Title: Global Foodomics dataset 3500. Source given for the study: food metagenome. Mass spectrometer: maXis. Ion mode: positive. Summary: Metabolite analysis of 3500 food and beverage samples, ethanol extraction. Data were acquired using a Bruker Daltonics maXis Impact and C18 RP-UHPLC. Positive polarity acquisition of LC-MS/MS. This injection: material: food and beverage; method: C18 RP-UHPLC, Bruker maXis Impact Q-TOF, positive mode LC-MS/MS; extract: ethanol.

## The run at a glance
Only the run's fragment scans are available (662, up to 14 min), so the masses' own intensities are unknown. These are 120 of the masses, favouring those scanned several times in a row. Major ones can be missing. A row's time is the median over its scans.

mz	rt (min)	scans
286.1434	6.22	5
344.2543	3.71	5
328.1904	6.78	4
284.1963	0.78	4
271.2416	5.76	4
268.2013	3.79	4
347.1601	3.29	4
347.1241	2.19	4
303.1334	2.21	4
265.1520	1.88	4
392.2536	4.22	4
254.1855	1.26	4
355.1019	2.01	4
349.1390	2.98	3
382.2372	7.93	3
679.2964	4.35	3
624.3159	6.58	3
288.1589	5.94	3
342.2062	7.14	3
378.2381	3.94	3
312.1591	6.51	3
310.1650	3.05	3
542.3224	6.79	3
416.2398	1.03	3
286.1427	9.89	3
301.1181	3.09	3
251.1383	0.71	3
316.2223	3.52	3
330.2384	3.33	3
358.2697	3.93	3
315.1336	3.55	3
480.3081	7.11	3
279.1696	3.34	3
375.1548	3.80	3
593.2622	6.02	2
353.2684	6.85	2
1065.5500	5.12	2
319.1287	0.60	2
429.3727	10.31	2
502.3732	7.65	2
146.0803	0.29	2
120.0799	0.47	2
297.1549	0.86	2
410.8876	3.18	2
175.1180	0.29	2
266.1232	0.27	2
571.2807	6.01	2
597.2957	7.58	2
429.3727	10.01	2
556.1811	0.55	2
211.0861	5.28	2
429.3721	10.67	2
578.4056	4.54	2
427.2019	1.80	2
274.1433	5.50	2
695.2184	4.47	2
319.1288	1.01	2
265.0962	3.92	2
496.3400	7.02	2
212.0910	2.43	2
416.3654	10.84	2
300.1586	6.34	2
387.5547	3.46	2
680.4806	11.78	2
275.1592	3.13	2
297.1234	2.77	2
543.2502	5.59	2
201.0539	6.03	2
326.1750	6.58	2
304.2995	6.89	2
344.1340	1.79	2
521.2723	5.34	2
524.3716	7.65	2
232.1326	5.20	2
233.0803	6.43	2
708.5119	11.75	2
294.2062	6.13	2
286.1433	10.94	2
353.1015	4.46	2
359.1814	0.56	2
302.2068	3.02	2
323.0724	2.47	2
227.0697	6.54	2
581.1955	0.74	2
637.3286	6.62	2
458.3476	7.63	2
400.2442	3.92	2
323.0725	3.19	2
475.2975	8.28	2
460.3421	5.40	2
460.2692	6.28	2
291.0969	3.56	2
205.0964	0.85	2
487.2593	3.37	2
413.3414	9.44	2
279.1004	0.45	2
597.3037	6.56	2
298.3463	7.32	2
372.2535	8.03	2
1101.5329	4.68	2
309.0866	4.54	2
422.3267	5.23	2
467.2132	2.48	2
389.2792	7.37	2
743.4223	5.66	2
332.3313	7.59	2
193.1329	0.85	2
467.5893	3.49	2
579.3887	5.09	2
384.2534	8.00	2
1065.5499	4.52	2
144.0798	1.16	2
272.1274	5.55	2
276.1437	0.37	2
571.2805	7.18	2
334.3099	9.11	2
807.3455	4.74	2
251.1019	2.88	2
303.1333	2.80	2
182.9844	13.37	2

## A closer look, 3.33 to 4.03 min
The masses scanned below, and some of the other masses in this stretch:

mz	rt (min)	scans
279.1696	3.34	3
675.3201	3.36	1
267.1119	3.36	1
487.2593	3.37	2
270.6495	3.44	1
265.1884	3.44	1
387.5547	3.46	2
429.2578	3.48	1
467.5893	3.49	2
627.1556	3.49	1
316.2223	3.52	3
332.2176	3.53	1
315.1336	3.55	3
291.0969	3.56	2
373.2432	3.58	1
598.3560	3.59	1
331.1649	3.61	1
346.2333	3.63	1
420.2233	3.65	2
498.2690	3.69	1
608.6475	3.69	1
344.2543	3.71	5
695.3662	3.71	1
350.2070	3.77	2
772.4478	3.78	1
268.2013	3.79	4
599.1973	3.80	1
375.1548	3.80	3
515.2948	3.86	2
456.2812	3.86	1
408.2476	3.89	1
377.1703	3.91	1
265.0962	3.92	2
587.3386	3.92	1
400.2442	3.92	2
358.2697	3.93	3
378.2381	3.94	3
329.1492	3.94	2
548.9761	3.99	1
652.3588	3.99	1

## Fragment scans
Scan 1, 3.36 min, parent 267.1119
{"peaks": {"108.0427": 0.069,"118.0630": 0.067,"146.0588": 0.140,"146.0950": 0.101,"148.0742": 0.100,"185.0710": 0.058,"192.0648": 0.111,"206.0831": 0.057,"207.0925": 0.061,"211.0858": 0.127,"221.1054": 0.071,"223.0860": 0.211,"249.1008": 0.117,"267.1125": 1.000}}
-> Ion formula probably C16H15N2O2+.
Fragment ions: 146.0588 = C9H8NO+; 146.0950 = C10H12N+; 148.0742 = C9H10NO+; 185.0710 = C11H9N2O+ (C5H6O lost); 206.0831 = C14H10N2+•; 211.0858 = C13H11N2O+ (C3H4O lost); 221.1054 = C15H13N2+ (CH2O2 lost); 223.0860 = C14H11N2O+ (C2H4O lost); 249.1008 = C16H13N2O+ (H2O lost); 267.1125 = C16H15N2O2+ (precursor)

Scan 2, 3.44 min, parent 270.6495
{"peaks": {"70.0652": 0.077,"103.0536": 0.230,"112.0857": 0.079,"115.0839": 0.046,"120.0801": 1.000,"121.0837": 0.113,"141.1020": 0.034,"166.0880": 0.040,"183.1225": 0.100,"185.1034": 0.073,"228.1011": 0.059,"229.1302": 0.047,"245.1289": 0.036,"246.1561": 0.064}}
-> By mass alone: 70.0652 C4H8N+.

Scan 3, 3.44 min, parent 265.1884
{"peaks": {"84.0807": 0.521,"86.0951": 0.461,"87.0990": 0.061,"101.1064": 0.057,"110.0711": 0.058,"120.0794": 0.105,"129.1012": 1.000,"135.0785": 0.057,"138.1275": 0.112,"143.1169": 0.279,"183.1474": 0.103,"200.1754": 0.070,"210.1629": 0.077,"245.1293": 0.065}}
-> By mass alone: 138.1275 C9H16N+, 120.0794 C8H10N+, 101.1064 C5H13N2+, 86.0951 C5H12N+, 84.0807 C5H10N+.

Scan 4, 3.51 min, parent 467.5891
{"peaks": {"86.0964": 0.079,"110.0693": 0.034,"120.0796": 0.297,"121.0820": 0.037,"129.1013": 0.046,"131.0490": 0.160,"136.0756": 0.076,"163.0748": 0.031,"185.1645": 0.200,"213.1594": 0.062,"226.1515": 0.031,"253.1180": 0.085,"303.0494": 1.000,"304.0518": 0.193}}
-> By mass alone: 136.0756 C8H10NO+, 120.0796 C8H10N+, 86.0964 C5H12N+.

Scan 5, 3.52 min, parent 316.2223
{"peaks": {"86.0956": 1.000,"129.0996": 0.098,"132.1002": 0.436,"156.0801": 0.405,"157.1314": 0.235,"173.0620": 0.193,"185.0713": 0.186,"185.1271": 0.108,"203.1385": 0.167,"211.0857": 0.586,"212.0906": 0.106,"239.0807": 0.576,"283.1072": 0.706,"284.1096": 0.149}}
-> Ion formula probably C15H30N3O4+. A better scan would help confirm this. Much of the strong signal is not assigned to this ion.

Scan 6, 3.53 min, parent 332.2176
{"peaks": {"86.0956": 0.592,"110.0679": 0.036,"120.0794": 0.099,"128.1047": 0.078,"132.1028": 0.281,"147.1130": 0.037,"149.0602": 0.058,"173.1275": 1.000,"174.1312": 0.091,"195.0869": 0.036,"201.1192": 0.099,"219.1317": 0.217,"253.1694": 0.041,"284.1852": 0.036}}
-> Ion C15H30N3O5+, likely [M+H]+ of C15H29N3O5; structure open.
Fragment ions: 86.0956 = C5H12N+; 120.0794 = C8H10N+; 173.1275 = C8H17N2O2+; 219.1317 = C9H19N2O4+
Possible structures for C15H29N3O5 [M+H]+ (probability): Ser-Ile-Ile, CCC(C)C(NC(=O)C(NC(=O)C(N)CO)C(C)CC)C(=O)O 0.16; Ser-Ile-Leu, CCC(C)C(NC(=O)C(N)CO)C(=O)NC(CC(C)C)C(=O)O 0.10; Ser-Leu-Leu, CC(C)CC(NC(=O)C(CC(C)C)NC(=O)C(N)CO)C(=O)O 0.04; Ser-Leu-Ile, CCC(C)C(NC(=O)C(CC(C)C)NC(=O)C(N)CO)C(=O)O 0.04; other 0.66

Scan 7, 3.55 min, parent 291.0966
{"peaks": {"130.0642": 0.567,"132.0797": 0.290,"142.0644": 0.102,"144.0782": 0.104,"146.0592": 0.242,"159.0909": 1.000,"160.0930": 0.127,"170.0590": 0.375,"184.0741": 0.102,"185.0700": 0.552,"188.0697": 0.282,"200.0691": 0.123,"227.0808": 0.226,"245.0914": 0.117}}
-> [M+H]+ of C14H14N2O5; best candidate, uncertain: Malonyltryptophan, O=C(O)CC(=O)NC(Cc1c[nH]c2ccccc12)C(=O)O.
Fragment ions: 130.0642 = C9H8N+; 132.0797 = C9H10N+; 142.0644 = C10H8N+; 146.0592 = C9H8NO+; 159.0909 = C10H11N2+; 170.0590 = C11H8NO+; 185.0700 = C11H9N2O+; 188.0697 = C11H10NO2+; 200.0691 = C12H10NO2+ (C2H5NO3 lost); 227.0808 = C13H11N2O2+ (CH2O2 + H2O lost); 245.0914 = C13H13N2O3+ (CH2O2 lost)
Possible structures for C14H14N2O5 [M+H]+ (probability): Malonyltryptophan, O=C(O)CC(=O)NC(Cc1c[nH]c2ccccc12)C(=O)O 0.66; other 0.34

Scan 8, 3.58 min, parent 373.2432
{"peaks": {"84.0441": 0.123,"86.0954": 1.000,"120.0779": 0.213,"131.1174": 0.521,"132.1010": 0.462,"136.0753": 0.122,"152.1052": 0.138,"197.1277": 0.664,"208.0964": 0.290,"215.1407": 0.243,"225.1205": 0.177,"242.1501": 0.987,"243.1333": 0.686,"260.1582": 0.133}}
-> [M+H]+ of C17H32N4O5; a weak lead is Gln-Leu-Ile, CCC(C)C(NC(=O)C(CC(C)C)NC(=O)C(N)CCC(N)=O)C(=O)O or something close to it.
Fragment ions: 84.0441 = C4H6NO+; 86.0954 = C5H12N+; 131.1174 = C6H15N2O+; 132.1010 = C6H14NO2+; 136.0753 = C8H10NO+; 152.1052 = C9H14NO+; 197.1277 = C10H17N2O2+; 215.1407 = C15H19O+; 225.1205 = C11H17N2O3+; 243.1333 = C11H19N2O4+; 260.1582 = C11H22N3O4+

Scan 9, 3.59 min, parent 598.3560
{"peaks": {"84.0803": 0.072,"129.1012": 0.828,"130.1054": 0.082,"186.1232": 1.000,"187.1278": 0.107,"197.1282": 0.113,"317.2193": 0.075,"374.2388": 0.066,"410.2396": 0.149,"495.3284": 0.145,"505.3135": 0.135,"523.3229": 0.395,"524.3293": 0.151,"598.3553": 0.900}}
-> Ion C27H48N7O8+, likely [M+H]+ of C27H47N7O8; structure open. Likely class: Polypeptides.
Fragment ions: 84.0803 = C5H10N+; 129.1012 = C6H13N2O+; 186.1232 = C8H16N3O2+; 197.1282 = C10H17N2O2+; 317.2193 = C19H29N2O2+; 374.2388 = C16H32N5O5+; 495.3284 = C24H43N6O5+; 505.3135 = C25H41N6O5+ (C2H7NO3 lost); 523.3229 = C25H43N6O6+ (C2H5NO2 lost); 598.3553 = C27H48N7O8+ (precursor)

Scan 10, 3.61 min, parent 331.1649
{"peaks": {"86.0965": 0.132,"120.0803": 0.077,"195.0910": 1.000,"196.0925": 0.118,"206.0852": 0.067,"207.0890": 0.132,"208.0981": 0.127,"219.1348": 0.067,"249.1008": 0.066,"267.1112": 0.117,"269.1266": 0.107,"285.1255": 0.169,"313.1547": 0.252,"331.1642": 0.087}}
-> Ion formula probably C18H23N2O4+.
Fragment ions: 86.0965 = C5H12N+; 120.0803 = C8H10N+; 195.0910 = C13H11N2+; 207.0890 = C11H13NO3+•; 208.0981 = C14H12N2+•; 249.1008 = C16H13N2O+; 267.1112 = C16H15N2O2+; 269.1266 = C16H17N2O2+ (C2H6O2 lost); 313.1547 = C18H21N2O3+ (H2O lost); 331.1642 = C18H23N2O4+ (precursor)

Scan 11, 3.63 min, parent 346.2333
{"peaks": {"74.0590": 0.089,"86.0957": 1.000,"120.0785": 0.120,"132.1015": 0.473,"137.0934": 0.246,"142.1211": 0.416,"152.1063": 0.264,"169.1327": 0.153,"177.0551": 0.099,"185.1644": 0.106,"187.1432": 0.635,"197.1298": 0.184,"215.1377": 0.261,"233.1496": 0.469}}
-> [M+H]+ of C16H31N3O5; a weak lead is Thr-Leu-Ile, CCC(C)C(NC(=O)C(CC(C)C)NC(=O)C(N)C(C)O)C(=O)O or something close to it. Likely class: Polypeptides.
Fragment ions: 74.0590 = C3H8NO+; 86.0957 = C5H12N+; 132.1015 = C6H14NO2+; 137.0934 = C7H11N3+•; 142.1211 = C8H16NO+; 152.1063 = C9H14NO+; 169.1327 = C9H17N2O+; 185.1644 = C10H21N2O+; 187.1432 = C9H19N2O2+; 215.1377 = C10H19N2O3+; 233.1496 = C10H21N2O4+

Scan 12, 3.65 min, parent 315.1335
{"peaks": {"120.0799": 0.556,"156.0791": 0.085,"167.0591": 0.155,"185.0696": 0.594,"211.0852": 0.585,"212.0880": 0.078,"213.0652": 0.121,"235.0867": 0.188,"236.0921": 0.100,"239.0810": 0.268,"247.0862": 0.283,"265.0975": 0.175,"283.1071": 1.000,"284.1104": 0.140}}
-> Ion C17H19N2O4+, likely [M+H]+ of C17H18N2O4; structure open. Likely class: Harmala alkaloids.
Fragment ions: 120.0799 = C8H10N+; 156.0791 = C11H10N+; 167.0591 = C11H7N2+; 185.0696 = C11H9N2O+; 211.0852 = C13H11N2O+; 213.0652 = C12H9N2O2+; 239.0810 = C14H11N2O2+ (C3H8O2 lost); 247.0862 = C16H11N2O+; 283.1071 = C16H15N2O3+ (CH4O lost)
Possible structures for C17H18N2O4 [M+H]+ (probability): COC(CC(=O)c1nccc2c1[nH]c1ccccc12)C(O)CO (in silico) 0.13; other 0.87

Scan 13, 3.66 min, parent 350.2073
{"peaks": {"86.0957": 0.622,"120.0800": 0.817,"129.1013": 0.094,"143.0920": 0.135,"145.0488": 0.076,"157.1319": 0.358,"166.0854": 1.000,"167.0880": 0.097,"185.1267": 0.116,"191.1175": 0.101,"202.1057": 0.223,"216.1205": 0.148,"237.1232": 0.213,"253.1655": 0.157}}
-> Ion C18H28N3O4+, likely [M+H]+ of C18H27N3O4; structure open. Likely class: Polypeptides.
Fragment ions: 86.0957 = C5H12N+; 120.0800 = C8H10N+; 129.1013 = C6H13N2O+; 145.0488 = C6H9O4+; 157.1319 = C8H17N2O+; 166.0854 = C9H12NO2+; 185.1267 = C9H17N2O2+; 191.1175 = C11H15N2O+; 202.1057 = C9H16NO4+; 216.1205 = C10H18NO4+; 237.1232 = C12H17N2O3+; 253.1655 = C14H23NO3+•
Possible structures for C18H27N3O4 [M+H]+ (probability): Leu-Ala-Phe, CC(C)CC(N)C(=O)NC(C)C(=O)NC(Cc1ccccc1)C(=O)O 0.07; Ile-Ala-Phe, CCC(C)C(N)C(=O)NC(C)C(=O)NC(Cc1ccccc1)C(=O)O 0.06; other 0.87

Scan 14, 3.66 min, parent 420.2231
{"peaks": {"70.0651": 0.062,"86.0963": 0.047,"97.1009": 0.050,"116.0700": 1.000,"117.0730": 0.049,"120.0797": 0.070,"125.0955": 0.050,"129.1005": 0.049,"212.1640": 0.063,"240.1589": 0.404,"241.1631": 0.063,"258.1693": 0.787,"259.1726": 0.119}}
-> Ion C19H34NO9+, likely [M+H]+ of C19H33NO9; structure open. Likely class: Fatty Acyls.
Fragment ions: 70.0651 = C4H8N+; 86.0963 = C5H12N+; 97.1009 = C7H13+; 116.0700 = C5H10NO2+; 120.0797 = C8H10N+; 125.0955 = C8H13O+; 212.1640 = C12H22NO2+; 240.1589 = C13H22NO3+; 258.1693 = C13H24NO4+

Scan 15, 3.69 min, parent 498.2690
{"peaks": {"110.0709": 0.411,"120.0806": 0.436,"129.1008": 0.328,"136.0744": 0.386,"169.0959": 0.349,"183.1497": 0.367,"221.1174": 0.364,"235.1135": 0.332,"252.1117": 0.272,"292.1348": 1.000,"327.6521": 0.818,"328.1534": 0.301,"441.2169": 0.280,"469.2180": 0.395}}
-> By mass alone: 120.0806 C8H10N+.

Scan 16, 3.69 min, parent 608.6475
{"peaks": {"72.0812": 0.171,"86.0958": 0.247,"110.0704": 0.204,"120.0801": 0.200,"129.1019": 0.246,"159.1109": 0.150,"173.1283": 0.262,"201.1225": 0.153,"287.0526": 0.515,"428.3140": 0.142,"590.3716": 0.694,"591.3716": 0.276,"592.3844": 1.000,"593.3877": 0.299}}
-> By mass alone: 129.1019 C6H13N2O+, 120.0801 C8H10N+, 86.0958 C5H12N+, 72.0812 C4H10N+.

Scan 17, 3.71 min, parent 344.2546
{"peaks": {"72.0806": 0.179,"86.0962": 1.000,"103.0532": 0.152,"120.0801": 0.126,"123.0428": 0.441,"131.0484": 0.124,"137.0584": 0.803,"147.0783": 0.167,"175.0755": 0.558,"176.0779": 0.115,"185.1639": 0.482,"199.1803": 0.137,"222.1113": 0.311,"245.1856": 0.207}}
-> Ion C17H34N3O4+, likely [M+H]+ of C17H33N3O4; structure open. A better scan would help confirm this.
Fragment ions: 72.0806 = C4H10N+; 86.0962 = C5H12N+; 103.0532 = C8H7+; 120.0801 = C8H10N+; 123.0428 = C7H7O2+; 131.0484 = C9H7O+; 137.0584 = C8H9O2+; 147.0783 = C8H9N3+•; 185.1639 = C10H21N2O+; 199.1803 = C11H23N2O+; 245.1856 = C12H25N2O3+ (C5H9NO lost)
Possible structures for C17H33N3O4 [M+H]+ (probability): Leu-Leu-Val, CC(C)CC(N)C(=O)NC(CC(C)C)C(=O)NC(C(=O)O)C(C)C 0.06; Ile-Leu-Val, CCC(C)C(N)C(=O)NC(CC(C)C)C(=O)NC(C(=O)O)C(C)C 0.04; other 0.90

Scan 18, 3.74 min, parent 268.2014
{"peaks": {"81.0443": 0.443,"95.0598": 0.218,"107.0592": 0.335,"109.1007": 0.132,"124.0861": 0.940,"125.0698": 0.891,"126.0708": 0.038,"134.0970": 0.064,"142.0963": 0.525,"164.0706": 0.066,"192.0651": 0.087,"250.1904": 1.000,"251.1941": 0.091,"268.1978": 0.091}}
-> [M+H]+ of C14H25N3O2; best candidate, uncertain: CCCCCCCC(=O)NC(CO)Cc1cnc[nH]1. Likely class: Fatty Acyls.
Fragment ions: 81.0443 = C4H5N2+; 95.0598 = C5H7N2+; 107.0592 = C6H7N2+; 109.1007 = C8H13+; 124.0861 = C6H10N3+; 125.0698 = C6H9N2O+; 142.0963 = C6H12N3O+; 250.1904 = C14H24N3O+ (H2O lost); 268.1978 = C14H26N3O2+ (precursor)
Possible structures for C14H25N3O2 [M+H]+ (probability): CCCCCCCC(=O)NC(CO)Cc1cnc[nH]1 0.64; other 0.36

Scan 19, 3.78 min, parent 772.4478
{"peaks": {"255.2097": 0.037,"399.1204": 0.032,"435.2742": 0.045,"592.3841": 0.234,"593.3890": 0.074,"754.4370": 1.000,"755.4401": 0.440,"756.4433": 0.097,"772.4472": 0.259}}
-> Ion C39H66NO14+, likely [M+H]+ of C39H65NO14; structure open. Likely class: Steroids and steroid derivatives.
Fragment ions: 435.2742 = C25H39O6+; 592.3841 = C33H54NO8+; 754.4370 = C39H64NO13+ (H2O lost); 772.4472 = C39H66NO14+ (precursor)

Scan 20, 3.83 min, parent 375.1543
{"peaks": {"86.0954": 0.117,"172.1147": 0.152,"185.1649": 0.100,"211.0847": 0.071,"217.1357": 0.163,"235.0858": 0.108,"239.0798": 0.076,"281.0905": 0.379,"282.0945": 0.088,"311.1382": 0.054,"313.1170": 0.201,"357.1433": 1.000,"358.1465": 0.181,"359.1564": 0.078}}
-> Ion C19H23N2O6+, likely [M+H]+ of C19H22N2O6; structure open.
Fragment ions: 86.0954 = C5H12N+; 211.0847 = C13H11N2O+; 239.0798 = C14H11N2O2+; 281.0905 = C16H13N2O3+; 311.1382 = C18H19N2O3+ (CH2O2 + H2O lost); 313.1170 = C17H17N2O4+ (C2H6O2 lost); 357.1433 = C19H21N2O5+ (H2O lost)

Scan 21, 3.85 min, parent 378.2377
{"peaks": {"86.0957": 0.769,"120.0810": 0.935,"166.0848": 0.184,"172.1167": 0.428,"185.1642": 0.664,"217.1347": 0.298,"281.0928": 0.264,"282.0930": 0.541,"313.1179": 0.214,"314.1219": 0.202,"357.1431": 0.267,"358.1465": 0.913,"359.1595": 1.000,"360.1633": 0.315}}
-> Ion formula probably C20H32N3O4+. Much of the strong signal is not assigned to this ion.

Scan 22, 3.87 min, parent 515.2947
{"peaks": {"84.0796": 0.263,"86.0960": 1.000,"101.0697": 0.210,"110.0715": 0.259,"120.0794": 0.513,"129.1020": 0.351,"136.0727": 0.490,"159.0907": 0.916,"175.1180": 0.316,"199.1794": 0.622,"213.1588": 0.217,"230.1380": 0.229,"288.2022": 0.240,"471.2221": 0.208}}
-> By mass alone: 159.0907 C10H11N2+, 129.1020 C6H13N2O+, 120.0794 C8H10N+, 101.0697 C4H9N2O+, 86.0960 C5H12N+, 84.0796 C5H10N+. Ranked ion formulas (unconfirmed): C25H43N2O9+ 0.20.

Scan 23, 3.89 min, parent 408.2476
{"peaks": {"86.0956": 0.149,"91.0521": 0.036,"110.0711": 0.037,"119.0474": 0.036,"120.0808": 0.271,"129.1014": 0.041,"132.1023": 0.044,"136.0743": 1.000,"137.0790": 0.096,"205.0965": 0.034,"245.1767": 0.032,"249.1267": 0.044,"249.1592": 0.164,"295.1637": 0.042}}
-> Ion C21H34N3O5+, likely [M+H]+ of C21H33N3O5; structure open.
Fragment ions: 86.0956 = C5H12N+; 120.0808 = C8H10N+; 129.1014 = C6H13N2O+; 136.0743 = C8H10NO+; 249.1267 = C18H17O+; 249.1592 = C14H21N2O2+; 295.1637 = C15H23N2O4+
Possible structures for C21H33N3O5 [M+H]+ (probability): Tyr-Leu-Leu, CC(C)CC(NC(=O)C(CC(C)C)NC(=O)C(N)Cc1ccc(O)cc1)C(=O)O 0.19; Neurotensin 11-13, CCC(C)C(NC(=O)C(N)Cc1ccc(O)cc1)C(=O)NC(CC(C)C)C(=O)O 0.12; Tyr-Leu-Ile, CCC(C)C(NC(=O)C(CC(C)C)NC(=O)C(N)Cc1ccc(O)cc1)C(=O)O 0.05; other 0.64

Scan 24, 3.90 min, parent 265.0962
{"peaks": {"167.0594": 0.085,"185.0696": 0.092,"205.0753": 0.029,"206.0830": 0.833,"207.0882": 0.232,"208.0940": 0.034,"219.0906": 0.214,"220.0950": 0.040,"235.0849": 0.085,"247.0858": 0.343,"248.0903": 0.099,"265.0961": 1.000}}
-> Composition C16H13N2O2+; not identified further.
Fragment ions: 167.0594 = C11H7N2+ (C5H6O2 lost); 185.0696 = C11H9N2O+ (C5H4O lost); 206.0830 = C14H10N2+•; 219.0906 = C15H11N2+ (CH2O2 lost); 235.0849 = C15H11N2O+ (CH2O lost); 247.0858 = C16H11N2O+ (H2O lost); 265.0961 = C16H13N2O2+ (precursor)

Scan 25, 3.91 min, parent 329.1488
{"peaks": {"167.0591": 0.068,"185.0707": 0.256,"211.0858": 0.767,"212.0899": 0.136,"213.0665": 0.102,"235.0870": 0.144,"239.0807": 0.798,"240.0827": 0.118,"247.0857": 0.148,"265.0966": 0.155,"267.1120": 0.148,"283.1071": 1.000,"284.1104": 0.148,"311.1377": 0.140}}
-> Ion C18H21N2O4+, likely [M+H]+ of C18H20N2O4; structure open. Likely class: Harmala alkaloids.
Fragment ions: 167.0591 = C11H7N2+; 185.0707 = C11H9N2O+; 211.0858 = C13H11N2O+; 239.0807 = C14H11N2O2+ (C4H10O2 lost); 247.0857 = C16H11N2O+; 265.0966 = C16H13N2O2+; 267.1120 = C16H15N2O2+ (C2H6O2 lost); 283.1071 = C16H15N2O3+ (C2H6O lost); 311.1377 = C18H19N2O3+ (H2O lost)
Possible structures for C18H20N2O4 [M+H]+ (probability): CCOC(CC(=O)c1nccc2c1[nH]c1ccccc12)C(O)CO (in silico) 0.12; other 0.88

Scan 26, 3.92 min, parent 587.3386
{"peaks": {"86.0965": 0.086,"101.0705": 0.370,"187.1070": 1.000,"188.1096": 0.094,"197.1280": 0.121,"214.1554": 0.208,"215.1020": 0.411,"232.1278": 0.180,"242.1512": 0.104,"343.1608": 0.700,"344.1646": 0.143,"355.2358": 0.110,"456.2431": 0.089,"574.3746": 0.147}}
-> Ion C26H47N6O9+, likely [M+H]+ of C26H46N6O9; structure open. Likely class: Carboxylic acids and derivatives.
Fragment ions: 86.0965 = C5H12N+; 101.0705 = C4H9N2O+; 187.1070 = C8H15N2O3+; 197.1280 = C10H17N2O2+; 232.1278 = C9H18N3O4+; 456.2431 = C20H34N5O7+

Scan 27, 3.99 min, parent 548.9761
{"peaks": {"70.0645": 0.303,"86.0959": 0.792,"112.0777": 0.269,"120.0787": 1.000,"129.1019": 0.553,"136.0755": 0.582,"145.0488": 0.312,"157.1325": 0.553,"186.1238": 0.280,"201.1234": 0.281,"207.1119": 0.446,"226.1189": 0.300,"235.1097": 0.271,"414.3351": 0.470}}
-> By mass alone: 136.0755 C8H10NO+, 129.1019 C6H13N2O+, 86.0959 C5H12N+, 70.0645 C4H8N+.

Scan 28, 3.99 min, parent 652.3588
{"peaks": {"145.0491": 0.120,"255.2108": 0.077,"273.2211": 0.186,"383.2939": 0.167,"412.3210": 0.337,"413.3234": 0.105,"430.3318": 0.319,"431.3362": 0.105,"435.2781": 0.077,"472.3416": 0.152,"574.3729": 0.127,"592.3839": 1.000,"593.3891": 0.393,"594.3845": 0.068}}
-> Ranked ion formulas (unconfirmed): C34H55NO9P+ 0.08.

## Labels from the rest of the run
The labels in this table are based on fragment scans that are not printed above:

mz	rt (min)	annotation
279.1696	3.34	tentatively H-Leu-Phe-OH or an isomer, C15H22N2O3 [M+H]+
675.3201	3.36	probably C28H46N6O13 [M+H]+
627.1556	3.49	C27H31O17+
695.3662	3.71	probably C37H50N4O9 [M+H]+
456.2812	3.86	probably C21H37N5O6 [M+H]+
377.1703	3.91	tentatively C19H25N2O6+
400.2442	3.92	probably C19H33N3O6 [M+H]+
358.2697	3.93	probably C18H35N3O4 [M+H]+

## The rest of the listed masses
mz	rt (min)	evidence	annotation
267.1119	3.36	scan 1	tentatively C16H15N2O2+
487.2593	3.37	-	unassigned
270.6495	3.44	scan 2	unassigned
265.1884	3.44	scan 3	unassigned
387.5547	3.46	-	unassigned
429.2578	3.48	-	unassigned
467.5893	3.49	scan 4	unassigned
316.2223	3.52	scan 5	tentatively C15H30N3O4+ (the spectrum may be mixed)
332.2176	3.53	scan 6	probably C15H29N3O5 [M+H]+
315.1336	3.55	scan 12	probably C17H18N2O4 [M+H]+
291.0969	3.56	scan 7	tentatively Malonyltryptophan, C14H14N2O5 [M+H]+
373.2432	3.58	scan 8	tentatively Gln-Leu-Ile or an isomer, C17H32N4O5 [M+H]+
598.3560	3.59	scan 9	probably C27H47N7O8 [M+H]+
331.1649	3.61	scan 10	tentatively C18H23N2O4+
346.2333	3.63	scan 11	tentatively Thr-Leu-Ile or an isomer, C16H31N3O5 [M+H]+
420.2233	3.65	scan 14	probably C19H33NO9 [M+H]+
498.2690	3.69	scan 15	unassigned
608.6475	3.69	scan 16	unassigned
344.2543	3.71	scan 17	probably C17H33N3O4 [M+H]+
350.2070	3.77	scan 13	probably C18H27N3O4 [M+H]+
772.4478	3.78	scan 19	probably C39H65NO14 [M+H]+
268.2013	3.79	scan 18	tentatively CCCCCCCC(=O)NC(CO)Cc1cnc[nH]1, C14H25N3O2 [M+H]+
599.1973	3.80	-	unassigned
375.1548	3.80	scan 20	probably C19H22N2O6 [M+H]+
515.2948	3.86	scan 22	unassigned
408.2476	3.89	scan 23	probably C21H33N3O5 [M+H]+
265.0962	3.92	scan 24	C16H13N2O2+
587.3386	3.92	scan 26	probably C26H46N6O9 [M+H]+
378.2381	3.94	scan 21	tentatively C20H32N3O4+ (the spectrum may be mixed)
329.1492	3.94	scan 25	probably C18H20N2O4 [M+H]+
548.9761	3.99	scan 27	unassigned
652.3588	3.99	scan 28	unassigned